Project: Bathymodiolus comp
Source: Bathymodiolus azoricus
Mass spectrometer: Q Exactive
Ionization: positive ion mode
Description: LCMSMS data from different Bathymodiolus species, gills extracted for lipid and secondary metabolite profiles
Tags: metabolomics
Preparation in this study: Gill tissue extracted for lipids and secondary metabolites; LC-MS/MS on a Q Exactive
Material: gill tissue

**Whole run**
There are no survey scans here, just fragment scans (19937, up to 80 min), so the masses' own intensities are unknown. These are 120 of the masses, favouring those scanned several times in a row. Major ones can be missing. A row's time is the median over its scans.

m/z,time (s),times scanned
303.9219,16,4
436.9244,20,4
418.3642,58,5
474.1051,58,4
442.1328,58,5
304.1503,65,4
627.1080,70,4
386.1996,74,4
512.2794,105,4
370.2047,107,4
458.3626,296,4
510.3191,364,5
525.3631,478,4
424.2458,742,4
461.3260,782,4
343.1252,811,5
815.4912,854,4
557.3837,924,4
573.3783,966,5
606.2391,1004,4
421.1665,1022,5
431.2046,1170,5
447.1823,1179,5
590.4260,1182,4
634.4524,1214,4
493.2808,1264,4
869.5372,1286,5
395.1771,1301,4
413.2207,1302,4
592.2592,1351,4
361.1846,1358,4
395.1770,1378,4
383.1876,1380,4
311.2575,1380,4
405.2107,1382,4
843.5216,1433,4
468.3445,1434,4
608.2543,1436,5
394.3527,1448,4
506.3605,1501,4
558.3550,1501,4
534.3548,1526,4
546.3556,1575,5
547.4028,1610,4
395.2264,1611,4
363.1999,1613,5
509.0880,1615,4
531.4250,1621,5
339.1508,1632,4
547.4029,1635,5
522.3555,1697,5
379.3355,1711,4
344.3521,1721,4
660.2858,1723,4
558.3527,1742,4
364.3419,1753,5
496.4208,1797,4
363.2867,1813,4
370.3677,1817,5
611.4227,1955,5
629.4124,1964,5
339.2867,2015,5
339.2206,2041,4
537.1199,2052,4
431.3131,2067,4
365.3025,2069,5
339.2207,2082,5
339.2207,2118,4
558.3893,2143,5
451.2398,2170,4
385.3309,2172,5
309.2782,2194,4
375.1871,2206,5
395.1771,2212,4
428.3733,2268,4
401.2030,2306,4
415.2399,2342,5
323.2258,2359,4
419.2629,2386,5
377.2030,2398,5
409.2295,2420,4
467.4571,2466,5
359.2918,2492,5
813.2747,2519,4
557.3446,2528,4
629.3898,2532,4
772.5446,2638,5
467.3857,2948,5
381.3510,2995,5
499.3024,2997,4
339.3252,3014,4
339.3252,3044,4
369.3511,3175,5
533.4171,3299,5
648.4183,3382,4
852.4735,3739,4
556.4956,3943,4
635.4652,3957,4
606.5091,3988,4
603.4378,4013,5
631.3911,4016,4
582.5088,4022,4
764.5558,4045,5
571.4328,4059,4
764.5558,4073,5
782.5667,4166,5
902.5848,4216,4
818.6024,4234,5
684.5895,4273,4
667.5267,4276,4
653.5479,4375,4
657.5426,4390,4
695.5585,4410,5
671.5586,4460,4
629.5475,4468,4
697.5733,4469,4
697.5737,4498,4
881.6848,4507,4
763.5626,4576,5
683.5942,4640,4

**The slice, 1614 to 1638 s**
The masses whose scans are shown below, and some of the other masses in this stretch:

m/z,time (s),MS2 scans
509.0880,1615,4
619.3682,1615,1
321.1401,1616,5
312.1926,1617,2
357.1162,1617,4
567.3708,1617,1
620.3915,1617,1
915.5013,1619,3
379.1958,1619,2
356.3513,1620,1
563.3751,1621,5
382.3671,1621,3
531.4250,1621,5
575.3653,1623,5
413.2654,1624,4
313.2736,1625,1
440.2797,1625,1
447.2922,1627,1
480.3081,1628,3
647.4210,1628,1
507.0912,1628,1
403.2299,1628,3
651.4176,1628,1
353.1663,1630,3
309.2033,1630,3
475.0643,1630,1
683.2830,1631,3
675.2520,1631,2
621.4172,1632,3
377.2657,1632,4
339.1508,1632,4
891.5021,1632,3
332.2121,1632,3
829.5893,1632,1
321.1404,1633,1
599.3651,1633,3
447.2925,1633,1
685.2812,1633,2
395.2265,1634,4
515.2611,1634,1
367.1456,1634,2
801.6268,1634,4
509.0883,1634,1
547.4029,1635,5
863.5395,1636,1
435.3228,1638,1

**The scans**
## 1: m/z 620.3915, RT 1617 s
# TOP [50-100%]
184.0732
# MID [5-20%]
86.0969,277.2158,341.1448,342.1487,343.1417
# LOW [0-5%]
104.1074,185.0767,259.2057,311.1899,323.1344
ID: Composition C31H59NO9P+; not identified further.
Fragment ions: 86.0969 C5H12N+; 104.1074 C5H14NO+; 184.0732 C5H15NO4P+

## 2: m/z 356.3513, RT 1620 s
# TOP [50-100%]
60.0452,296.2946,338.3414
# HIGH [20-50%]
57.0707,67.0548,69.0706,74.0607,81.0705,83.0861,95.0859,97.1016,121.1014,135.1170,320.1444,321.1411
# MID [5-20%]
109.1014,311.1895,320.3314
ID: C22H46NO2+; most likely C22H45NO2 as [M+H]+. No structure assigned.
Fragment ions: 57.0707 C4H9+; 60.0452 C2H6NO+; 67.0548 C5H7+; 69.0706 C5H9+; 74.0607 C3H8NO+; 81.0705 C6H9+; 83.0861 C6H11+; 95.0859 C7H11+; 97.1016 C7H13+; 109.1014 C8H13+; 121.1014 C9H13+; 135.1170 C10H15+; 296.2946 C19H38NO+; 320.3314 C22H42N+; 338.3414 C22H44NO+

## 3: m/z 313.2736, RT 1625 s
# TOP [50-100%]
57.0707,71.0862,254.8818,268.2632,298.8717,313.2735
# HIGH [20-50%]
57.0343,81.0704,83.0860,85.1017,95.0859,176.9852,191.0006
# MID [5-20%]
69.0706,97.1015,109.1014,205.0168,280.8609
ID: Composition C19H37O3+; not identified further. May be an in-source fragment.

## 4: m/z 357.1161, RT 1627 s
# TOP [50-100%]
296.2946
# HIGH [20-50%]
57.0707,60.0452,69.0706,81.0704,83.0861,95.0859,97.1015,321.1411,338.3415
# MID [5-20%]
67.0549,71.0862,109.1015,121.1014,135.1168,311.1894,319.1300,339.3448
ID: Mass differences fit HCl to 321.1411. Low-mass fragments fit 135.1168 C10H15+, 121.1014 C9H13+, 109.1015 C8H13+, 97.1015 C7H13+, 95.0859 C7H11+, 83.0861 C6H11+, 81.0704 C6H9+, 71.0862 C5H11+, 69.0706 C5H9+, 67.0549 C5H7+, 60.0452 C2H6NO+. Formula: undetermined. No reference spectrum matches.

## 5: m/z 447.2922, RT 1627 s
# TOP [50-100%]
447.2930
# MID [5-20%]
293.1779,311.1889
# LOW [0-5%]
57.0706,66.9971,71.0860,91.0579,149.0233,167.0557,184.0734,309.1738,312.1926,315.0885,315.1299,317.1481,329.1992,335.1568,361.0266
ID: Composition C21H44NaO8+; not identified further. This ion alone may not settle the call.

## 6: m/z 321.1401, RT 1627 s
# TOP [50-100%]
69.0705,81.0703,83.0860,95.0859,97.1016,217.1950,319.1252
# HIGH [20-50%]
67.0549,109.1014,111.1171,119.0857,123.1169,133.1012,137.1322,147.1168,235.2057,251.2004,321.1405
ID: Low-mass fragments fit 119.0857 C9H11+, 111.1171 C8H15+, 109.1014 C8H13+, 97.1016 C7H13+, 95.0859 C7H11+, 83.0860 C6H11+, 81.0703 C6H9+, 69.0705 C5H9+, 67.0549 C5H7+. Formula: undetermined. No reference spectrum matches.

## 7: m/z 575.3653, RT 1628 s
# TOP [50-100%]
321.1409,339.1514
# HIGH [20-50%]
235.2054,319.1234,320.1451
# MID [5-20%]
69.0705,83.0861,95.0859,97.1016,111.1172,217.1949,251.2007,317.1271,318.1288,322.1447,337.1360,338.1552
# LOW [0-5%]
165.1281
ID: Low-mass fragments fit 111.1172 C8H15+, 97.1016 C7H13+, 95.0859 C7H11+, 83.0861 C6H11+, 69.0705 C5H9+. Formula: undetermined. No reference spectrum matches.

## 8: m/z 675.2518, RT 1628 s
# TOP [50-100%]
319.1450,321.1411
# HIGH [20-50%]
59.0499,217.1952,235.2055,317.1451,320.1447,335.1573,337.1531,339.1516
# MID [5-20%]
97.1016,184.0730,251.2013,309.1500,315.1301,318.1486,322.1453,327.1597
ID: Low-mass fragments fit 97.1016 C7H13+, 59.0499 C3H7O+. Formula: undetermined. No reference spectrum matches.

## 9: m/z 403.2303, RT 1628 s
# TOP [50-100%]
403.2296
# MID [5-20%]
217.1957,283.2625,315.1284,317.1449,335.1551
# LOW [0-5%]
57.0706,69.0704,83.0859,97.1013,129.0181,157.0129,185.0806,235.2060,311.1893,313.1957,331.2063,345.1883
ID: Low-mass fragments fit 97.1013 C7H13+, 83.0859 C6H11+, 69.0704 C5H9+, 57.0706 C4H9+. Formula: undetermined. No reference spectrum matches.

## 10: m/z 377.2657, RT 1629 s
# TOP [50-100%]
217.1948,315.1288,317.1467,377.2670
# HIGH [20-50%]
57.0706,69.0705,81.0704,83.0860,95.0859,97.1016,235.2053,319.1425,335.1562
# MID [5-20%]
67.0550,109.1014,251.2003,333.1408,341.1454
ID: Low-mass fragments fit 109.1014 C8H13+, 97.1016 C7H13+, 95.0859 C7H11+, 83.0860 C6H11+, 81.0704 C6H9+, 69.0705 C5H9+, 67.0550 C5H7+, 57.0706 C4H9+. Formula: undetermined. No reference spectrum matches.

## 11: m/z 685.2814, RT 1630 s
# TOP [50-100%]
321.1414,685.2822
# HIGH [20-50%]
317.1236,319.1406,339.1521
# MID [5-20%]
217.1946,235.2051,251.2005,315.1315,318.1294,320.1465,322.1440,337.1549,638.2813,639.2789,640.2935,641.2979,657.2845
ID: Mass differences fit CH2O2 to 639.2789. Formula: undetermined. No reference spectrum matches.

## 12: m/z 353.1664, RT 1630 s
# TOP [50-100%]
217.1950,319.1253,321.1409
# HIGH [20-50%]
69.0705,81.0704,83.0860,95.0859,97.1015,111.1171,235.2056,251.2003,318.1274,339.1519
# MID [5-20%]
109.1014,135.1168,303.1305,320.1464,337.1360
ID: Mass differences fit CH4O to 321.1409. Low-mass fragments fit 135.1168 C10H15+, 111.1171 C8H15+, 109.1014 C8H13+, 97.1015 C7H13+, 95.0859 C7H11+, 83.0860 C6H11+, 81.0704 C6H9+, 69.0705 C5H9+. Ranked ion formulas (unconfirmed): C23H26ClO+, score 0.24. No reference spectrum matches.

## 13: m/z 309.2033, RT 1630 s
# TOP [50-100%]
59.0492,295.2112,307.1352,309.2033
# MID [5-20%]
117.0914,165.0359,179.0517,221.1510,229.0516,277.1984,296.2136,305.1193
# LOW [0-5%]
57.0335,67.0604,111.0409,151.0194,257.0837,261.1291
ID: Ion formula probably C16H30NaO4+. This spectrum alone may not be enough to confirm it. Much of the strong signal is not assigned to this ion.

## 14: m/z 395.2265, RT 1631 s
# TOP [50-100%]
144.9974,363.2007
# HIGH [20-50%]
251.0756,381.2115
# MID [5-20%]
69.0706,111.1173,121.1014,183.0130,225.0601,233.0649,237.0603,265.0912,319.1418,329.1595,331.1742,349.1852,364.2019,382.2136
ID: Mass differences fit CH4O to 363.2007, C2H6O to 349.1852. Low-mass fragments fit 121.1014 C9H13+, 111.1173 C8H15+, 69.0706 C5H9+. Formula: undetermined. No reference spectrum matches.

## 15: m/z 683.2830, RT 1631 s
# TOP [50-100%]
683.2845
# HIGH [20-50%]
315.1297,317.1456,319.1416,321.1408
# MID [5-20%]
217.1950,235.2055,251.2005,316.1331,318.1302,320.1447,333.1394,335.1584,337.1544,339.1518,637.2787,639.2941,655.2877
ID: Mass differences fit CO2 to 639.2941, CH2O2 to 637.2787. Formula: undetermined. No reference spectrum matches.

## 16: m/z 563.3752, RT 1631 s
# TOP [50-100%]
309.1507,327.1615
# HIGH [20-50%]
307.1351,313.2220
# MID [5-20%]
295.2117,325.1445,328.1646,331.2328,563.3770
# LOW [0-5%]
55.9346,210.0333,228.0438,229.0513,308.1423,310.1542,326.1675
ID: Composition C27H56NaO10+; not identified further. This ion alone may not settle the call.

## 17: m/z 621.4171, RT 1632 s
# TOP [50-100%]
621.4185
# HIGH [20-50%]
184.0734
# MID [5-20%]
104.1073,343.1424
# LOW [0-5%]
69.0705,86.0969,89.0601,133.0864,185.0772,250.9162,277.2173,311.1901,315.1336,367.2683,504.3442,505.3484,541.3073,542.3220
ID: Low-mass fragments fit 104.1073 C5H14NO+, 86.0969 C5H12N+. Possible markers: 104.1073 (choline). Formula: undetermined. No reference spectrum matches.

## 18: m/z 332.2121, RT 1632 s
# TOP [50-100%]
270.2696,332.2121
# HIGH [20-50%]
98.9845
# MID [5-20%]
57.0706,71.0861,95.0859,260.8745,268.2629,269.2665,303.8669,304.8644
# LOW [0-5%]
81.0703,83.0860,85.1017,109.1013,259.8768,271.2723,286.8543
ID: Low-mass fragments fit 109.1013 C8H13+, 95.0859 C7H11+, 85.1017 C6H13+, 83.0860 C6H11+, 81.0703 C6H9+, 71.0861 C5H11+, 57.0706 C4H9+. Formula: undetermined. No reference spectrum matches.

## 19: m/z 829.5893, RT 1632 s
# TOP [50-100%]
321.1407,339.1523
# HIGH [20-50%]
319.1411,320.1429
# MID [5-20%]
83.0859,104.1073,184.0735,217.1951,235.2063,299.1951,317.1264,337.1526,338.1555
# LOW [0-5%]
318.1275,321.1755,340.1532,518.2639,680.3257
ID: Low-mass fragments fit 104.1073 C5H14NO+, 83.0859 C6H11+. Formula: undetermined. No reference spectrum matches.

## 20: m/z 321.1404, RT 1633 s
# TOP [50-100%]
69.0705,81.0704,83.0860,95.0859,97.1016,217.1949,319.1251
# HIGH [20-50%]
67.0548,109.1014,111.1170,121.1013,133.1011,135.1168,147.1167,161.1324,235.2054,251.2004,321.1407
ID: Low-mass fragments fit 135.1168 C10H15+, 133.1011 C10H13+, 121.1013 C9H13+, 111.1170 C8H15+, 109.1014 C8H13+, 97.1016 C7H13+, 95.0859 C7H11+, 83.0860 C6H11+, 81.0704 C6H9+, 69.0705 C5H9+, 67.0548 C5H7+. Ranked ion formulas (unconfirmed): C22H22Cl+, score 0.23. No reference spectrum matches.

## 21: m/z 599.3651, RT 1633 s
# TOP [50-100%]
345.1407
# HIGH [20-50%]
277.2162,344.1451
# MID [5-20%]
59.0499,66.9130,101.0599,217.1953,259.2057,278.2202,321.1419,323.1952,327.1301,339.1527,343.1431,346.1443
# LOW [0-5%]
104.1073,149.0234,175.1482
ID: Low-mass fragments fit 101.0599 C5H9O2+. Ranked ion formulas (unconfirmed): C29H51N4O9+, score 0.10. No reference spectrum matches.

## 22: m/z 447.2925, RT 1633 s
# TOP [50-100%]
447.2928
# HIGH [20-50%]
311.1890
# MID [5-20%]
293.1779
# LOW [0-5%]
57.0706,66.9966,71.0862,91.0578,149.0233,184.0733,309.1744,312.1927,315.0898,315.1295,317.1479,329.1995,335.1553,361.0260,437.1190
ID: Composition C21H44NaO8+; not identified further. This ion alone may not settle the call.

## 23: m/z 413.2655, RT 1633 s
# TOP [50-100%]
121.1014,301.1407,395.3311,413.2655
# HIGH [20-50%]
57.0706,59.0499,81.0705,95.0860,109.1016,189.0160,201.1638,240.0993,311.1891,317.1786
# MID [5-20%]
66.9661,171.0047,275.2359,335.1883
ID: Low-mass fragments fit 121.1014 C9H13+, 109.1016 C8H13+, 95.0860 C7H11+, 81.0705 C6H9+, 59.0499 C3H7O+, 57.0706 C4H9+. Formula: undetermined. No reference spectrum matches.

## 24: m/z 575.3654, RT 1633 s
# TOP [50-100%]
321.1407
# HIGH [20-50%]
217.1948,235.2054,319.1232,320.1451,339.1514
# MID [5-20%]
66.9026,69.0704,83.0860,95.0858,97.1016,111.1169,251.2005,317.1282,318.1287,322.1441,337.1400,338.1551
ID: Low-mass fragments fit 111.1169 C8H15+, 97.1016 C7H13+, 95.0858 C7H11+, 83.0860 C6H11+, 69.0704 C5H9+. Formula: undetermined. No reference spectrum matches.

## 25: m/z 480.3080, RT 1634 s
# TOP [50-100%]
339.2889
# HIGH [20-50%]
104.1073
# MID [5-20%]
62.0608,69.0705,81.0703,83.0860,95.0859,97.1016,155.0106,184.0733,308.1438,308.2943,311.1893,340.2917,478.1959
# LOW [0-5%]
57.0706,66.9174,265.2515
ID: Composition C23H47NO7P+; not identified further.

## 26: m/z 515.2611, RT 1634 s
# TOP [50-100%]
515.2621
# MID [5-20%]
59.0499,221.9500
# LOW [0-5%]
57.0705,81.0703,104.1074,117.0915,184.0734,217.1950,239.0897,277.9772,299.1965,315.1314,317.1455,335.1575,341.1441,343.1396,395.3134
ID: Low-mass fragments fit 117.0915 C6H13O2+, 104.1074 C5H14NO+, 81.0703 C6H9+, 59.0499 C3H7O+, 57.0705 C4H9+. Formula: undetermined. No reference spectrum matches.

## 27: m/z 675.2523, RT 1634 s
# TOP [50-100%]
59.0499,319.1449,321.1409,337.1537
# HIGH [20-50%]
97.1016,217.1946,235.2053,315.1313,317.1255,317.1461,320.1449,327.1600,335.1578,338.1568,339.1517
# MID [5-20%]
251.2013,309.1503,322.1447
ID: Low-mass fragments fit 97.1016 C7H13+, 59.0499 C3H7O+. Formula: undetermined. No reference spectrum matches.

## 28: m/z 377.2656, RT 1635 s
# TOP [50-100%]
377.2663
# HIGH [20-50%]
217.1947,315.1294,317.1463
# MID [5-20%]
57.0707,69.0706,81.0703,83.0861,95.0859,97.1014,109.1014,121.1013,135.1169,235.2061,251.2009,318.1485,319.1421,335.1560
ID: Low-mass fragments fit 135.1169 C10H15+, 121.1013 C9H13+, 109.1014 C8H13+, 97.1014 C7H13+, 95.0859 C7H11+, 83.0861 C6H11+, 81.0703 C6H9+, 69.0706 C5H9+. Formula: undetermined. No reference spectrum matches.

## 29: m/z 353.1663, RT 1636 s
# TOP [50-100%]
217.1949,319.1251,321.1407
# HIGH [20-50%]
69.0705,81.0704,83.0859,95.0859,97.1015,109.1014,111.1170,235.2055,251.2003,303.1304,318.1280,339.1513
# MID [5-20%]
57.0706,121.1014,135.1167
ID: Mass differences fit CH4O to 321.1407. Low-mass fragments fit 135.1167 C10H15+, 121.1014 C9H13+, 111.1170 C8H15+, 109.1014 C8H13+, 97.1015 C7H13+, 95.0859 C7H11+, 83.0859 C6H11+, 81.0704 C6H9+, 69.0705 C5H9+, 57.0706 C4H9+. Ranked ion formulas (unconfirmed): C23H26ClO+, score 0.24. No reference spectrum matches.

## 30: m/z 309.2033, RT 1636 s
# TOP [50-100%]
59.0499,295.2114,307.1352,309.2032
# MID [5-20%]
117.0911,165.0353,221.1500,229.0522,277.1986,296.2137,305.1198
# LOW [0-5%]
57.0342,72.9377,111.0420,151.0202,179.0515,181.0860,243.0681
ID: Ion formula probably C16H30NaO4+. This spectrum alone may not be enough to confirm it. Much of the strong signal is not assigned to this ion.

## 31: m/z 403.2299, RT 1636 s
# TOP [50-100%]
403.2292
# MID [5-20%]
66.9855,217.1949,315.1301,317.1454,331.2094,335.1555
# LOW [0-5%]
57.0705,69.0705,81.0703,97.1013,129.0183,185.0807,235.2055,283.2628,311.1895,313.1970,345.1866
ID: Low-mass fragments fit 97.1013 C7H13+, 81.0703 C6H9+, 69.0705 C5H9+, 57.0705 C4H9+. Formula: undetermined. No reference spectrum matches.

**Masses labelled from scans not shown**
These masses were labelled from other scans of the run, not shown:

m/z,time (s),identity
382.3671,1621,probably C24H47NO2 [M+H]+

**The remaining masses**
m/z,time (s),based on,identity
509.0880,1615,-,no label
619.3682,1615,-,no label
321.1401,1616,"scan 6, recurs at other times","no label (perhaps background, or a peak's tail)"
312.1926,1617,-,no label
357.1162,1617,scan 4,no label
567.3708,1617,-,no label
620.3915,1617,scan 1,C31H59NO9P+
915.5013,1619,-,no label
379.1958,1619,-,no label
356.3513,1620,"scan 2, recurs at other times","probably C22H45NO2 [M+H]+ (perhaps background, or a peak's tail)"
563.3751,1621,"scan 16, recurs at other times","probably C27H56NaO10+ (perhaps background, or a peak's tail)"
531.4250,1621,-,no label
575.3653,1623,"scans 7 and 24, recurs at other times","no label (perhaps background, or a peak's tail)"
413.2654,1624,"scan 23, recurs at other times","no label (perhaps background, or a peak's tail)"
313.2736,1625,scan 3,probably C19H37O3+
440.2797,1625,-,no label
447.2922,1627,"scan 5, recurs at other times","probably C21H44NaO8+ (perhaps background, or a peak's tail)"
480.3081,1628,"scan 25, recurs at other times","probably C23H47NO7P+ (perhaps background, or a peak's tail)"
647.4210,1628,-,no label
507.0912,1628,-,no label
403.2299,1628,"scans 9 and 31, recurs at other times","no label (perhaps background, or a peak's tail)"
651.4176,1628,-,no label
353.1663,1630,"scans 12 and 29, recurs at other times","no label (perhaps background, or a peak's tail)"
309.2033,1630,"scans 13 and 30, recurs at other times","tentatively C16H30NaO4+ (the spectrum may be mixed) (perhaps background, or a peak's tail)"
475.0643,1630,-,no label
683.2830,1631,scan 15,no label
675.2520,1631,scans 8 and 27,no label
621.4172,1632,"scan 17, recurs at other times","no label (perhaps background, or a peak's tail)"
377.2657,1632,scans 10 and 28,no label
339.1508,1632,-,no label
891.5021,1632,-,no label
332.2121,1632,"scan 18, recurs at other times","no label (perhaps background, or a peak's tail)"
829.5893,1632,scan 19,no label
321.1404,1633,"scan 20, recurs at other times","no label (perhaps background, or a peak's tail)"
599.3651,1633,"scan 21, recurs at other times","no label (perhaps background, or a peak's tail)"
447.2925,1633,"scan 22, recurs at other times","probably C21H44NaO8+ (perhaps background, or a peak's tail)"
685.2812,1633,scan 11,no label
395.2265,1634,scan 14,no label
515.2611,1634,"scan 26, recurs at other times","no label (perhaps background, or a peak's tail)"
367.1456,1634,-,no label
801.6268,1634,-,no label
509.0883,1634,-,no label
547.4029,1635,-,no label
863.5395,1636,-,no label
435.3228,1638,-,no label